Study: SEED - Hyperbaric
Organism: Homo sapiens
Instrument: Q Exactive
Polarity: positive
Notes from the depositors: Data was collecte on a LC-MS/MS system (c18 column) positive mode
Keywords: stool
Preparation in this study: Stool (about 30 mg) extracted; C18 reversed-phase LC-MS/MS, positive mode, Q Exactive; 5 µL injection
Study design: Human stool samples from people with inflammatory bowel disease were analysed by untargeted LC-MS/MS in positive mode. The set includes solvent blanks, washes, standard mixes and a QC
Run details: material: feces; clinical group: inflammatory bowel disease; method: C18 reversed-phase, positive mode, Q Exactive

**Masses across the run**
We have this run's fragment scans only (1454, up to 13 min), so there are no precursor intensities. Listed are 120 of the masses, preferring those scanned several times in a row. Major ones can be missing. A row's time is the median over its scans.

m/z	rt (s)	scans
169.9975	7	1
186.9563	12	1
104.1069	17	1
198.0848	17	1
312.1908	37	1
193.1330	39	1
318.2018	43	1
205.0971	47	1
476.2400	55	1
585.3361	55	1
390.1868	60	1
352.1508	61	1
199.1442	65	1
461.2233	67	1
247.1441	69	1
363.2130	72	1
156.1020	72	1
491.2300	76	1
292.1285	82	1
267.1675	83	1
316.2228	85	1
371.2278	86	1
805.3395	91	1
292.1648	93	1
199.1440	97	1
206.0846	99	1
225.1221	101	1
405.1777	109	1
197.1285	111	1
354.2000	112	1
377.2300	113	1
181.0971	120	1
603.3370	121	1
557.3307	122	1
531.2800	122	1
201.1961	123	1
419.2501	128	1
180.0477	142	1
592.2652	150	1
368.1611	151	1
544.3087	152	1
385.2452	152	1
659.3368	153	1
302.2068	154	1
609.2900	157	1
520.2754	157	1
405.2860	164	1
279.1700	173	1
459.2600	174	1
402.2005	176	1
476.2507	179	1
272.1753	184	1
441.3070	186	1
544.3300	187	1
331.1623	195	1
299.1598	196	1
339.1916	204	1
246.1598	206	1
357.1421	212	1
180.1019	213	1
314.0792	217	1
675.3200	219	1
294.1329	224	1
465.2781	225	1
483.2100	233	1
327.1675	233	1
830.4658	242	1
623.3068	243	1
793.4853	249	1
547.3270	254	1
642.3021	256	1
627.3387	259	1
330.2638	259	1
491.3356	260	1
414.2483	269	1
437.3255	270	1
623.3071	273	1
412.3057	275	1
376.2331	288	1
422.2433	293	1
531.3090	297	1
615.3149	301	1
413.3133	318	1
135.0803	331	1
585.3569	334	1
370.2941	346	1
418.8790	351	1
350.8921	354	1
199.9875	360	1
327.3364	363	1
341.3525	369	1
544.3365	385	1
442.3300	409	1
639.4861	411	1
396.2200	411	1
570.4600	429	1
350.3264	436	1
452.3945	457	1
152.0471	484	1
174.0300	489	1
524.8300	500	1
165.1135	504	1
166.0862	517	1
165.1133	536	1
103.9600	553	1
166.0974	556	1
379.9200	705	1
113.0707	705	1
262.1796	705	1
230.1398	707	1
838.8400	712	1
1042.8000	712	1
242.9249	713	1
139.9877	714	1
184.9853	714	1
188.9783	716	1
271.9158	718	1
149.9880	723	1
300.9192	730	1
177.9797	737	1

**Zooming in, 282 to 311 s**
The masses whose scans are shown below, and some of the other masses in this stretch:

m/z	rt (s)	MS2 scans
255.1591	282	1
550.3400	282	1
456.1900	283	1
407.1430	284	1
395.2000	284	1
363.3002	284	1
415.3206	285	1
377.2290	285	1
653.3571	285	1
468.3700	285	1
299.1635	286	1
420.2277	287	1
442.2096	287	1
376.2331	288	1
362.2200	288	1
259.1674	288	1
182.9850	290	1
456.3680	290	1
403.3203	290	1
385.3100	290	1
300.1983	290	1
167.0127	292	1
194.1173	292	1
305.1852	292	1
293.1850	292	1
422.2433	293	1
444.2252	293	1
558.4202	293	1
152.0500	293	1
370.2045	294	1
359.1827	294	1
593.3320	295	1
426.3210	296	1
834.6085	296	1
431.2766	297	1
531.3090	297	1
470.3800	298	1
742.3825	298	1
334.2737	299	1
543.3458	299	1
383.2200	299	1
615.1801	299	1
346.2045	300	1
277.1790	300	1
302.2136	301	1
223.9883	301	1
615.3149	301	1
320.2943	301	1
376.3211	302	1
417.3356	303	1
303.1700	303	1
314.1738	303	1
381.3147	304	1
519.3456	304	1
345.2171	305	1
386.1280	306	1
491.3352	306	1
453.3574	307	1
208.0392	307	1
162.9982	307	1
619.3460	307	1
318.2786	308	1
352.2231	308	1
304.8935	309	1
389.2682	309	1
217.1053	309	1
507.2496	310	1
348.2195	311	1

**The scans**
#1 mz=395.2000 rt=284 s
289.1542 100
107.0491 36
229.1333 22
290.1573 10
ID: Candidate ion formulas, none certain: C20H31N2O4S+ 0.71. If right, neutral C20H30N2O4S, [M+H]+. Under C20H31N2O4S+: fragments: 289.1542 C16H21N2O3+, 229.1333 C14H17N2O+, 107.0491 C7H7O+.

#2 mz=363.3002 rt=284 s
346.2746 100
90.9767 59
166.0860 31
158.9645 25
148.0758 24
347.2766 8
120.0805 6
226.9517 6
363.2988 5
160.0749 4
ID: Best ion formula, uncertain: C22H39N2O2+.
Peaks:
  363.2988: precursor
  346.2746: C22H36NO2+ loss of NH3
  166.0860: C9H12NO2+ loss of C13H27N
  160.0749: C10H10NO+
  148.0758: C9H10NO+
  120.0805: C8H10N+

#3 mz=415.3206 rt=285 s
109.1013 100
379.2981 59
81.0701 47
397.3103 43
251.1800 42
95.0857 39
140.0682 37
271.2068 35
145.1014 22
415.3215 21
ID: The ion is best explained as C27H43O3+.
Peaks:
  415.3215: precursor
  397.3103: C27H41O2+ loss of H2O
  379.2981: C27H39O+ loss of 2 H2O
  271.2068: C19H27O+ loss of C8H16O2
  145.1014: C11H13+
  109.1013: C8H13+
  95.0857: C7H11+
  81.0701: C6H9+

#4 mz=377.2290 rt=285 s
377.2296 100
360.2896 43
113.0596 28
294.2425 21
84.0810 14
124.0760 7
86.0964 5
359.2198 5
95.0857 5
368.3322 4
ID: Mass differences fit H2O to 359.2198. Small ions: 124.0760 C7H10NO+, 113.0596 C6H9O2+, 95.0857 C7H11+, 86.0964 C5H12N+, 84.0810 C5H10N+.

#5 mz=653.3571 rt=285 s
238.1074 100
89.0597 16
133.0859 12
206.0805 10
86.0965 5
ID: Small ions: 133.0859 C6H13O3+, 89.0597 C4H9O2+.

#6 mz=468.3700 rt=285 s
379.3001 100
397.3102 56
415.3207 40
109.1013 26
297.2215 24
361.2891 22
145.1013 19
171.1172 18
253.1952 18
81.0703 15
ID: Ion C27H50NO5+, likely [M+NH4]+ of C27H46O5; structure open. Likely class: Steroids and steroid derivatives.
Peaks:
  415.3207: C27H43O3+ loss of 2 H2O + NH3
  397.3102: C27H41O2+
  379.3001: C27H39O+
  253.1952: C19H25+
  171.1172: C13H15+
  145.1013: C11H13+
  109.1013: C8H13+
  81.0703: C6H9+

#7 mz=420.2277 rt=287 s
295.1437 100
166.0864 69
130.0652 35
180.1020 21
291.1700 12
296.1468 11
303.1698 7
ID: Best ion formula, uncertain: C25H30N3O3+.
Peaks:
  303.1698: C17H23N2O3+ loss of C8H7N
  295.1437: C18H19N2O2+ loss of C7H11NO
  291.1700: C16H23N2O3+ loss of C9H7N
  180.1020: C10H14NO2+
  166.0864: C9H12NO2+
  130.0652: C9H8N+

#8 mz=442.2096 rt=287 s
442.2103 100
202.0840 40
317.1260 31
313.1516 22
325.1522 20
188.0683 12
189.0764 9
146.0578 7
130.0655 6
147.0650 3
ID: Ion C25H29N3NaO3+, likely [M+Na]+ of C25H29N3O3; structure open.
Peaks:
  442.2103: precursor
  325.1522: C17H22N2NaO3+ loss of C8H7N
  317.1260: C18H18N2NaO2+ loss of C7H11NO
  313.1516: C16H22N2NaO3+ loss of C9H7N
  202.0840: C10H13NNaO2+
  189.0764: C9H12NNaO2+•
  188.0683: C9H11NNaO2+
  146.0578: C7H9NNaO+
  130.0655: C9H8N+

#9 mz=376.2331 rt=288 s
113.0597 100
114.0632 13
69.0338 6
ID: Best ion formula, uncertain: C18H34NO7+. This scan alone may not settle the call.
Peaks:
  113.0597: C6H9O2+
  69.0338: C4H5O+

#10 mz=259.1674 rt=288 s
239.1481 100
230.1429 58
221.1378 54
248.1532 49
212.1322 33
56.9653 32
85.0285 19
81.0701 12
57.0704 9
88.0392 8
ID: Small ions: 85.0285 C4H5O2+, 81.0701 C6H9+, 57.0704 C4H9+.

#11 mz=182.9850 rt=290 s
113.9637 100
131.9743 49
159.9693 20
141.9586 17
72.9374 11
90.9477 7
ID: Likely inorganic or metal-containing ion.

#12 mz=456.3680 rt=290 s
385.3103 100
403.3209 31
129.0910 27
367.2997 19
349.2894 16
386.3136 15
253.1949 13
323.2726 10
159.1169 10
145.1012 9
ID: Tentatively CC(O)C(O)CCC(C)C1CCC2C3C(O)CC4CC(O)CCC4(C)C3CC(O)C12C or a related isomer (C26H46O5, [M+NH4]+). Likely class: Steroids and steroid derivatives.
Possible structures for C26H46O5 [M+NH4]+ (probability):
  0.22 CC(O)C(O)CCC(C)C1CCC2C3C(O)CC4CC(O)CCC4(C)C3CC(O)C12C
  0.13 CC(CCC(O)CCO)C1CCC2C3C(O)CC4CC(O)CCC4(C)C3CC(O)C12C
  0.65 none of these
Peaks:
  403.3209: C26H43O3+ loss of 2 H2O + NH3
  385.3103: C26H41O2+
  367.2997: C26H39O+
  323.2726: C24H35+
  159.1169: C12H15+
  145.1012: C11H13+
  129.0910: C7H13O2+

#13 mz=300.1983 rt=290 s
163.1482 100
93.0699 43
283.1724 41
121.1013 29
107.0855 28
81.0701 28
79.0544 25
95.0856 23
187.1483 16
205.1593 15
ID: Composition C16H30NO2S+; not identified further.
Peaks:
  283.1724: C16H27O2S+ loss of NH3
  205.1593: C14H21O+
  187.1483: C14H19+
  163.1482: C12H19+ loss of C4H11NO2S
  121.1013: C9H13+ loss of C7H17NO2S
  107.0855: C8H11+ loss of C8H19NO2S
  95.0856: C7H11+
  93.0699: C7H9+
  81.0701: C6H9+
  79.0544: C6H7+

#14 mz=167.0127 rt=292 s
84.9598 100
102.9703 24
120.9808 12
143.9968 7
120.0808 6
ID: Likely inorganic or metal-containing ion.

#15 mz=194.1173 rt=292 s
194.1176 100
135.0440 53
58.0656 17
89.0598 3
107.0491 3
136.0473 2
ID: Tentatively (4-carboxyphenyl)methyl-trimethylazanium, C[N+](C)(C)Cc1ccc(C(=O)O)cc1 (C11H16NO2, [M]+).
Possible structures for C11H16NO2 [M]+ (probability):
  0.58 (4-carboxyphenyl)methyl-trimethylazanium, C[N+](C)(C)Cc1ccc(C(=O)O)cc1
  0.06 (3-carboxyphenyl)methyl-trimethylazanium, C[N+](C)(C)Cc1cccc(C(=O)O)c1
  0.36 none of these
Peaks:
  194.1176: precursor
  135.0440: C8H7O2+ loss of C3H9N
  107.0491: C7H7O+ loss of C4H9NO
  58.0656: C3H8N+ loss of C8H8O2

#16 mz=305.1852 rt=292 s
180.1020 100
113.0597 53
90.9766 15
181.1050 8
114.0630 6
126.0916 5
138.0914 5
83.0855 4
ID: Candidate ion formulas, none certain: C17H25N2O3+ 0.58. If right, neutral C17H24N2O3, [M+H]+. Under C17H25N2O3+: assigned ions: 180.1020 C10H14NO2+, 138.0914 C8H12NO+, 126.0916 C7H12NO+, 113.0597 C6H9O2+, 83.0855 C6H11+.

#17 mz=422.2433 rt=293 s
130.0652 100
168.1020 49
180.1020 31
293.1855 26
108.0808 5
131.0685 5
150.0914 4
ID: Ion C25H32N3O3+, likely [M+H]+ of C25H31N3O3; structure open.
Peaks:
  293.1855: C16H25N2O3+ loss of C9H7N
  180.1020: C10H14NO2+
  168.1020: C9H14NO2+
  150.0914: C9H12NO+
  130.0652: C9H8N+
  108.0808: C7H10N+

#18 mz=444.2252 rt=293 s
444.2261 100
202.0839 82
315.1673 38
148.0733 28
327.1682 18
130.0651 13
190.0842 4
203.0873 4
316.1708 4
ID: Appears at about the same time as scan 17, and together they fit one molecule, C25H31N3O3, as [M+H]+ there and [M+Na]+ here. The ion is then C25H31N3NaO3+.
Peaks:
  444.2261: precursor
  327.1682: C17H24N2NaO3+ loss of C8H7N
  315.1673: C16H24N2NaO3+ loss of C9H7N
  202.0839: C10H13NNaO2+
  190.0842: C9H13NNaO2+
  148.0733: C7H11NNaO+
  130.0651: C9H8N+

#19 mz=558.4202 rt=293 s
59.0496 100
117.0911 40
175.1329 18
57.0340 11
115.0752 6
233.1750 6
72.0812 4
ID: C27H56O10, seen as [M+NH4]+; assigned to PPG (9), CC(O)COC(C)COC(C)COC(C)COC(C)COC(C)COC(C)COC(C)COC(C)CO. Likely class: Organooxygen compounds.
Possible structures for C27H56O10 [M+NH4]+ (probability):
  0.97 PPG (9), CC(O)COC(C)COC(C)COC(C)COC(C)COC(C)COC(C)COC(C)COC(C)CO
  0.03 none of these
Peaks:
  233.1750: C12H25O4+
  175.1329: C9H19O3+
  117.0911: C6H13O2+
  115.0752: C6H11O2+
  59.0496: C3H7O+
  57.0340: C3H5O+

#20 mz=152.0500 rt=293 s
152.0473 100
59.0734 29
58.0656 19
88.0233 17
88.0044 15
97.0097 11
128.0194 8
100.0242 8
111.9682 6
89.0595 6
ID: Small ions: 89.0595 C4H9O2+, 58.0656 C3H8N+.

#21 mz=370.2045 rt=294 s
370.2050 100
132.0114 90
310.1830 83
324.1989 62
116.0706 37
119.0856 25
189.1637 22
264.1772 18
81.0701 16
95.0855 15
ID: Ion C19H32NO4S+, likely [M+H]+ of C19H31NO4S; structure open. Likely class: Carboxylic acids and derivatives.
Peaks:
  370.2050: precursor
  324.1989: C18H30NO2S+ loss of CH2O2
  310.1830: C17H28NO2S+ loss of C2H4O2
  264.1772: C16H26NS+ loss of C3H6O4
  189.1637: C14H21+ loss of C5H11NO4S
  132.0114: C4H6NO2S+
  119.0856: C9H11+
  116.0706: C5H10NO2+
  95.0855: C7H11+
  81.0701: C6H9+

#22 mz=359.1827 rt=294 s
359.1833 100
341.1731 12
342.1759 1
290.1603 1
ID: Best ion formula, uncertain: C19H28NaO5+.
Peaks:
  359.1833: precursor
  341.1731: C19H26NaO4+ loss of H2O

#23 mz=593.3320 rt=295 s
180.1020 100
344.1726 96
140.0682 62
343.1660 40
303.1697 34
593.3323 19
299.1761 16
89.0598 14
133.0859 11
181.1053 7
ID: Tentatively Urobilinogen, CCC1=C(C)C(Cc2[nH]c(Cc3[nH]c(CC4NC(=O)C(C)=C4CC)c(C)c3CCC(=O)O)c(CCC(=O)O)c2C)NC1=O (C33H44N4O6, [M+H]+). Likely class: Tetrapyrroles and derivatives.
Possible structures for C33H44N4O6 [M+H]+ (probability):
  0.56 Urobilinogen, CCC1=C(C)C(Cc2[nH]c(Cc3[nH]c(CC4NC(=O)C(C)=C4CC)c(C)c3CCC(=O)O)c(CCC(=O)O)c2C)NC1=O
  0.05 CCC=C(C)C(Cc1[nH]c(C=C2N=C(CC3NC(=O)C(C)=C3CC)C(C)=C2CCC(=O)O)c(CCC(=O)O)c1C)NC=O
  0.39 none of these
Peaks:
  593.3323: precursor
  344.1726: C19H24N2O4+•
  343.1660: C19H23N2O4+
  303.1697: C17H23N2O3+
  299.1761: C18H23N2O2+
  180.1020: C10H14NO2+

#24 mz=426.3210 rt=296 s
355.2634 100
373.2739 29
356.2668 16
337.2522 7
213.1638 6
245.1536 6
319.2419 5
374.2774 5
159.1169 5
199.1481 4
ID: Level 2: cholic acid | C24H40O5 | [M+NH4]+ | CC(CCC(=O)O)C1CCC2C3C(O)CC4CC(O)CCC4(C)C3CC(O)C12C. Compound class: Lipids and lipid-like molecules / Steroids and steroid derivatives.
Peaks:
  373.2739: C24H37O3+ loss of 2 H2O + NH3
  355.2634: C24H35O2+
  337.2522: C24H33O+
  213.1638: C16H21+
  199.1481: C15H19+
  159.1169: C12H15+

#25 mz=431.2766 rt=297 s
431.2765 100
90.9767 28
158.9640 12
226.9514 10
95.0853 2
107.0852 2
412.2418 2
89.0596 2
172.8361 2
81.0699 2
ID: Elutes with scan 24, and together they fit one molecule, C24H40O5, as [M+NH4]+ there and [M+Na]+ here. That would make the ion C24H40NaO5+.

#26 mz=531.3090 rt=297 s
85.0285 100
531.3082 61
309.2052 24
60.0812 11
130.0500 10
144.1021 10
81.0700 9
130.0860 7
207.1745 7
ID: Best ion formula, uncertain: C26H47N2O7S+. This ion alone may not settle the call.
Peaks:
  531.3082: precursor
  309.2052: C18H29O4+
  207.1745: C14H23O+
  144.1021: C7H14NO2+
  130.0860: C6H12NO2+
  130.0500: C5H8NO3+
  85.0285: C4H5O2+
  81.0700: C6H9+
  60.0812: C3H10N+

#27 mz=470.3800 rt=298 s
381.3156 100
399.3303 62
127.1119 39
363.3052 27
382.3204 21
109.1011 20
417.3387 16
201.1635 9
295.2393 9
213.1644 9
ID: Small ions: 127.1119 C8H15O+, 109.1011 C8H13+.

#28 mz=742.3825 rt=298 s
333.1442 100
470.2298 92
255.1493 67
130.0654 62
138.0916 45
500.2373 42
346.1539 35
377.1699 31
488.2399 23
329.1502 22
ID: Small ions: 138.0916 C8H12NO+, 130.0654 C9H8N+.

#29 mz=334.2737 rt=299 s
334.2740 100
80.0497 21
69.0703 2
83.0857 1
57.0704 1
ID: [M]+ of C21H36NO2; probably 16-pyridin-1-ium-1-ylhexadecanoic acid, O=C(O)CCCCCCCCCCCCCCC[n+]1ccccc1 or a near isomer.
Peaks:
  334.2740: precursor
  83.0857: C6H11+
  80.0497: C5H6N+
  69.0703: C5H9+
  57.0704: C4H9+

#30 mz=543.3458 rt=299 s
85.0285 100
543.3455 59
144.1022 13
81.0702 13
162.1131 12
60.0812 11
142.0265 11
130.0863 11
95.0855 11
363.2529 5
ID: Candidate ion formulas, none certain: C28H51N2O6S+ 0.61. Under C28H51N2O6S+: assigned ions: 363.2529 C22H35O4+, 162.1131 C7H16NO3+, 144.1022 C7H14NO2+, 130.0863 C6H12NO2+, 95.0855 C7H11+, 85.0285 C4H5O2+, 81.0702 C6H9+, 60.0812 C3H10N+.

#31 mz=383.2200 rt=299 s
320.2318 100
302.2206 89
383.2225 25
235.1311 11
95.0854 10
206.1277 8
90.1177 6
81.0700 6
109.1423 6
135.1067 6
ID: Small ions: 95.0854 C7H11+, 81.0700 C6H9+.

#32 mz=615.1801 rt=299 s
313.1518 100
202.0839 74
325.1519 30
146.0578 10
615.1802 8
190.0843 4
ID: Candidate ion formulas, none certain: C28H36N2NaO8S2+ 0.35; C27H32N2NaO13+ 0.15.

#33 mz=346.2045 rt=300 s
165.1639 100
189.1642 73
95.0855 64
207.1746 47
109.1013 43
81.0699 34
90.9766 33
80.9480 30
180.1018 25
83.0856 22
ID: Composition C17H32NO4S+; not identified further.
Peaks:
  207.1746: C14H23O+ loss of C3H9NO3S
  189.1642: C14H21+
  180.1018: C10H14NO2+
  165.1639: C12H21+ loss of C5H11NO4S
  109.1013: C8H13+
  95.0855: C7H11+
  83.0856: C6H11+
  81.0699: C6H9+

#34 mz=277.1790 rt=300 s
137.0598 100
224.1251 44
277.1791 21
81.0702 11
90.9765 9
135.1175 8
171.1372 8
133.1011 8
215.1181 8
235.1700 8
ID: Best ion formula, uncertain: C17H25O3+.
Possible structures for C17H24O3 [M+H]+ (probability):
  0.09 shogaol, CCCCCC=CC(=O)CCc1ccc(O)c(OC)c1
  0.04 COc1cccc2c1CC(O)C(C)(CCC=C(C)C)O2
  0.03 1-(3-hydroxy-4-methoxyphenyl)dec-3-en-5-one, CCCCCC(=O)C=CCCc1ccc(OC)c(O)c1
  0.84 none of these
Peaks:
  277.1791: precursor
  235.1700: C15H23O2+ loss of C2H2O
  171.1372: C10H19O2+ loss of C7H6O
  137.0598: C8H9O2+ loss of C9H16O
  135.1175: C10H15+ loss of C7H10O3
  133.1011: C10H13+ loss of C7H12O3
  81.0702: C6H9+ loss of C11H16O3

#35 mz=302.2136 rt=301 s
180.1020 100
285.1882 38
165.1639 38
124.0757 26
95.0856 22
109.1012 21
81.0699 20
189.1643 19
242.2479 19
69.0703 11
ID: Mass differences fit NH3 to 285.1882. Small ions: 165.1639 C12H21+, 109.1012 C8H13+, 95.0856 C7H11+, 81.0699 C6H9+, 69.0703 C5H9+.

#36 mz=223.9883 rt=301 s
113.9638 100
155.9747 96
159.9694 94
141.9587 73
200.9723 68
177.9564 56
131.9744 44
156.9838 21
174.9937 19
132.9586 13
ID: Likely inorganic or metal-containing ion.

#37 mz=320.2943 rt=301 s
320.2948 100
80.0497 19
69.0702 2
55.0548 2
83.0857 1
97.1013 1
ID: Ion C21H38NO+, likely [M]+ of C21H38NO; structure open. Likely class: Pyridines and derivatives.
Possible structures for C21H38NO [M]+ (probability):
  0.16 16-pyridin-1-ium-1-ylhexadecan-1-ol, OCCCCCCCCCCCCCCCC[n+]1ccccc1
  0.84 none of these
Peaks:
  320.2948: precursor
  97.1013: C7H13+
  83.0857: C6H11+
  80.0497: C5H6N+
  69.0702: C5H9+
  55.0548: C4H7+

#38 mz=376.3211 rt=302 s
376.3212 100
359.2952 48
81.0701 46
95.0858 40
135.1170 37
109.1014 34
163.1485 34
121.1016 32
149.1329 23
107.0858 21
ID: Composition C24H42NO2+; not identified further. Likely class: Steroids and steroid derivatives.
Peaks:
  376.3212: precursor
  359.2952: C24H39O2+ loss of NH3
  163.1485: C12H19+
  149.1329: C11H17+
  135.1170: C10H15+
  121.1016: C9H13+
  109.1014: C8H13+
  107.0858: C8H11+
  95.0858: C7H11+
  81.0701: C6H9+

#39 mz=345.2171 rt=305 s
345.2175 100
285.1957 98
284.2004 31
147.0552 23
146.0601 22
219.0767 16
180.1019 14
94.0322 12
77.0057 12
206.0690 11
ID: Ion C20H29N2O3+, likely [M+H]+ of C20H28N2O3; structure open.
Peaks:
  345.2175: precursor
  285.1957: C18H25N2O+ loss of C2H4O2
  284.2004: C19H26NO+ loss of CH3NO2
  219.0767: C11H11N2O3+ loss of C9H18
  206.0690: C10H10N2O3+•
  180.1019: C10H14NO2+ loss of C10H15NO
  147.0552: C8H7N2O+ loss of C12H22O2
  146.0601: C9H8NO+ loss of C11H21NO2

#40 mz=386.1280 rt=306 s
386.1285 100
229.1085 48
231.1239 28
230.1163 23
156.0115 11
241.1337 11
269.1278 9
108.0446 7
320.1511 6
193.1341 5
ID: Ion C18H20N5O3S+, likely [M+H]+ of C18H19N5O3S; structure open. Likely class: Benzene and substituted derivatives.
Possible structures for C18H19N5O3S [M+H]+ (probability):
  0.11 Nc1ccc(S(=O)(=O)Nc2nc3ccccc3nc2N2CCOCC2)cc1
  0.89 none of these
Peaks:
  386.1285: precursor
  320.1511: C18H18N5O+ loss of H2O2S
  269.1278: C16H17N2O2+ loss of C2H3N3OS
  241.1337: C15H17N2O+ loss of C3H3N3O2S
  231.1239: C12H15N4O+ loss of C6H5NO2S
  230.1163: C12H14N4O+•
  229.1085: C12H13N4O+ loss of C6H7NO2S
  156.0115: C6H6NO2S+
  108.0446: C6H6NO+

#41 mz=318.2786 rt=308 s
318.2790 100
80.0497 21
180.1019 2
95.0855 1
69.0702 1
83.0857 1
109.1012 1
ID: Composition C21H36NO+; not identified further.
Peaks:
  318.2790: precursor
  109.1012: C8H13+
  95.0855: C7H11+
  83.0857: C6H11+
  80.0497: C5H6N+
  69.0702: C5H9+

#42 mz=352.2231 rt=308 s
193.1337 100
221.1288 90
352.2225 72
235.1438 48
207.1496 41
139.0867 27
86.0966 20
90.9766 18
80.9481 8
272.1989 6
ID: Best ion formula, uncertain: C18H30N3O4+. Likely class: Carboxylic acids and derivatives.
Peaks:
  352.2225: precursor
  235.1438: C13H19N2O2+ loss of C5H11NO2
  221.1288: C12H17N2O2+ loss of C6H13NO2
  207.1496: C12H19N2O+ loss of C6H11NO3
  193.1337: C11H17N2O+ loss of C7H13NO3
  139.0867: C7H11N2O+
  86.0966: C5H12N+

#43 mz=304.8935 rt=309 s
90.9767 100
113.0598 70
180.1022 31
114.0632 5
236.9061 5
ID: Likely inorganic or metal-containing ion.

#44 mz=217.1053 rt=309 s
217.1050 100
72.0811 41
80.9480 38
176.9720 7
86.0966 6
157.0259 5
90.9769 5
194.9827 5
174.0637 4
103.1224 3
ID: Small ions: 86.0966 C5H12N+, 72.0811 C4H10N+.

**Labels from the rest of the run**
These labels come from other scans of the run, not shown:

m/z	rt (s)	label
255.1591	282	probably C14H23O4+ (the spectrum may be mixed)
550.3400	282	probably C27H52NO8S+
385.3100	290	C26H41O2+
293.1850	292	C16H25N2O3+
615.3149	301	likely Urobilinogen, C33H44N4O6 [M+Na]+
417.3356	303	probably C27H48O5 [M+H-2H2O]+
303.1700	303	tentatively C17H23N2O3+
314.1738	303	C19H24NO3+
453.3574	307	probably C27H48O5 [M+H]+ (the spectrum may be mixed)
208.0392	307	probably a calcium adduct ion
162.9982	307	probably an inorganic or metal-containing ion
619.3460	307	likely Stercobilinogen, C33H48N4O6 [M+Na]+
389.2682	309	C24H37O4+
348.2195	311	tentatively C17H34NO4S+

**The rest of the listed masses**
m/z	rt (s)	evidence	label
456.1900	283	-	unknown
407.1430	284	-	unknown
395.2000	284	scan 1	unknown
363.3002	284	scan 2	tentatively C22H39N2O2+
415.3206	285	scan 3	C27H43O3+
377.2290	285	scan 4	unknown
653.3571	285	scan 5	unknown
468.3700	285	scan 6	probably C27H46O5 [M+NH4]+
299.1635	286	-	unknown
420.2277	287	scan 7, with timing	probably [M+H]+ of the molecule that gives 442.2096 (C25H29N3O3)
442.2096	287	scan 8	probably C25H29N3O3 [M+Na]+
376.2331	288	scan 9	tentatively C18H34NO7+
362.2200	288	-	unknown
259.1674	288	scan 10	unknown
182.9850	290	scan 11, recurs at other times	probably an inorganic or metal-containing ion (perhaps background, or a peak's tail)
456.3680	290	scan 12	tentatively CC(O)C(O)CCC(C)C1CCC2C3C(O)CC4CC(O)CCC4(C)C3CC(O)C12C or an isomer, C26H46O5 [M+NH4]+
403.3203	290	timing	probably [M+H-2H2O]+ of the molecule that gives 456.3680 (C26H46O5)
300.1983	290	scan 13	C16H30NO2S+
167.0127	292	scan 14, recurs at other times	probably an inorganic or metal-containing ion (perhaps background, or a peak's tail)
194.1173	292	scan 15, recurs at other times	tentatively (4-carboxyphenyl)methyl-trimethylazanium, C11H16NO2 [M]+, usually a lab contaminant (perhaps background, or a peak's tail)
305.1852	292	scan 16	unknown
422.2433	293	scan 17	probably C25H31N3O3 [M+H]+
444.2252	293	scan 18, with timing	probably [M+Na]+ of the molecule that gives 422.2433 (C25H31N3O3)
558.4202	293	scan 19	PPG (9), C27H56O10 [M+NH4]+, usually a lab contaminant
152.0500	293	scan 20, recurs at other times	unknown (perhaps background, or a peak's tail)
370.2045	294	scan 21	probably C19H31NO4S [M+H]+
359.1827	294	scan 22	tentatively C19H28NaO5+
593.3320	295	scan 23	tentatively Urobilinogen, C33H44N4O6 [M+H]+
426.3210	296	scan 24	putatively cholic acid, C24H40O5 [M+NH4]+
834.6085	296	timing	probably [2M+NH4]+ of the molecule that gives 426.3210 (putatively cholic acid)
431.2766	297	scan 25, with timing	probably [M+Na]+ of the molecule that gives 426.3210 (putatively cholic acid)
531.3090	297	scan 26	tentatively C26H47N2O7S+
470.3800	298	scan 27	unknown
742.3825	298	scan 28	unknown
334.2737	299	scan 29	likely 16-pyridin-1-ium-1-ylhexadecanoic acid or an isomer, C21H36NO2 [M]+
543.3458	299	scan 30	unknown
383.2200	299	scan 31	unknown
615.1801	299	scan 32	unknown
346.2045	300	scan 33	C17H32NO4S+
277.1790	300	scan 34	tentatively C17H25O3+
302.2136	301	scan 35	unknown
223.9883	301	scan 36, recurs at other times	probably an inorganic or metal-containing ion (perhaps background, or a peak's tail)
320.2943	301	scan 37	probably C21H38NO [M]+
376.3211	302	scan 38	C24H42NO2+
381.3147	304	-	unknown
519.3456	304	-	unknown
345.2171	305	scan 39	probably C20H28N2O3 [M+H]+
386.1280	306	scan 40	probably C18H19N5O3S [M+H]+
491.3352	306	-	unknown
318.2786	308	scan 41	C21H36NO+
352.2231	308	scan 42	tentatively C18H30N3O4+
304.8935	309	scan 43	probably an inorganic or metal-containing ion
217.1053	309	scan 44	unknown
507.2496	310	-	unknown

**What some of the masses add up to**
- At 287 s, 2 masses probably come from one molecule, C25H29N3O3: 442.2096 [M+Na]+ and 420.2277 [M+H]+.
- At 290 s, 2 masses probably come from one molecule, tentatively CC(O)C(O)CCC(C)C1CCC2C3C(O)CC4CC(O)CCC4(C)C3CC(O)C12C or an isomer (C26H46O5): 456.3680 [M+NH4]+ and 403.3203 [M+H-2H2O]+.
- At 293 s, 2 masses probably come from one molecule, C25H31N3O3: 422.2433 [M+H]+ and 444.2252 [M+Na]+.
- At 296 s, 3 masses probably come from one molecule, putatively cholic acid (C24H40O5): 426.3210 [M+NH4]+, 431.2766 [M+Na]+ and 834.6085 [2M+NH4]+.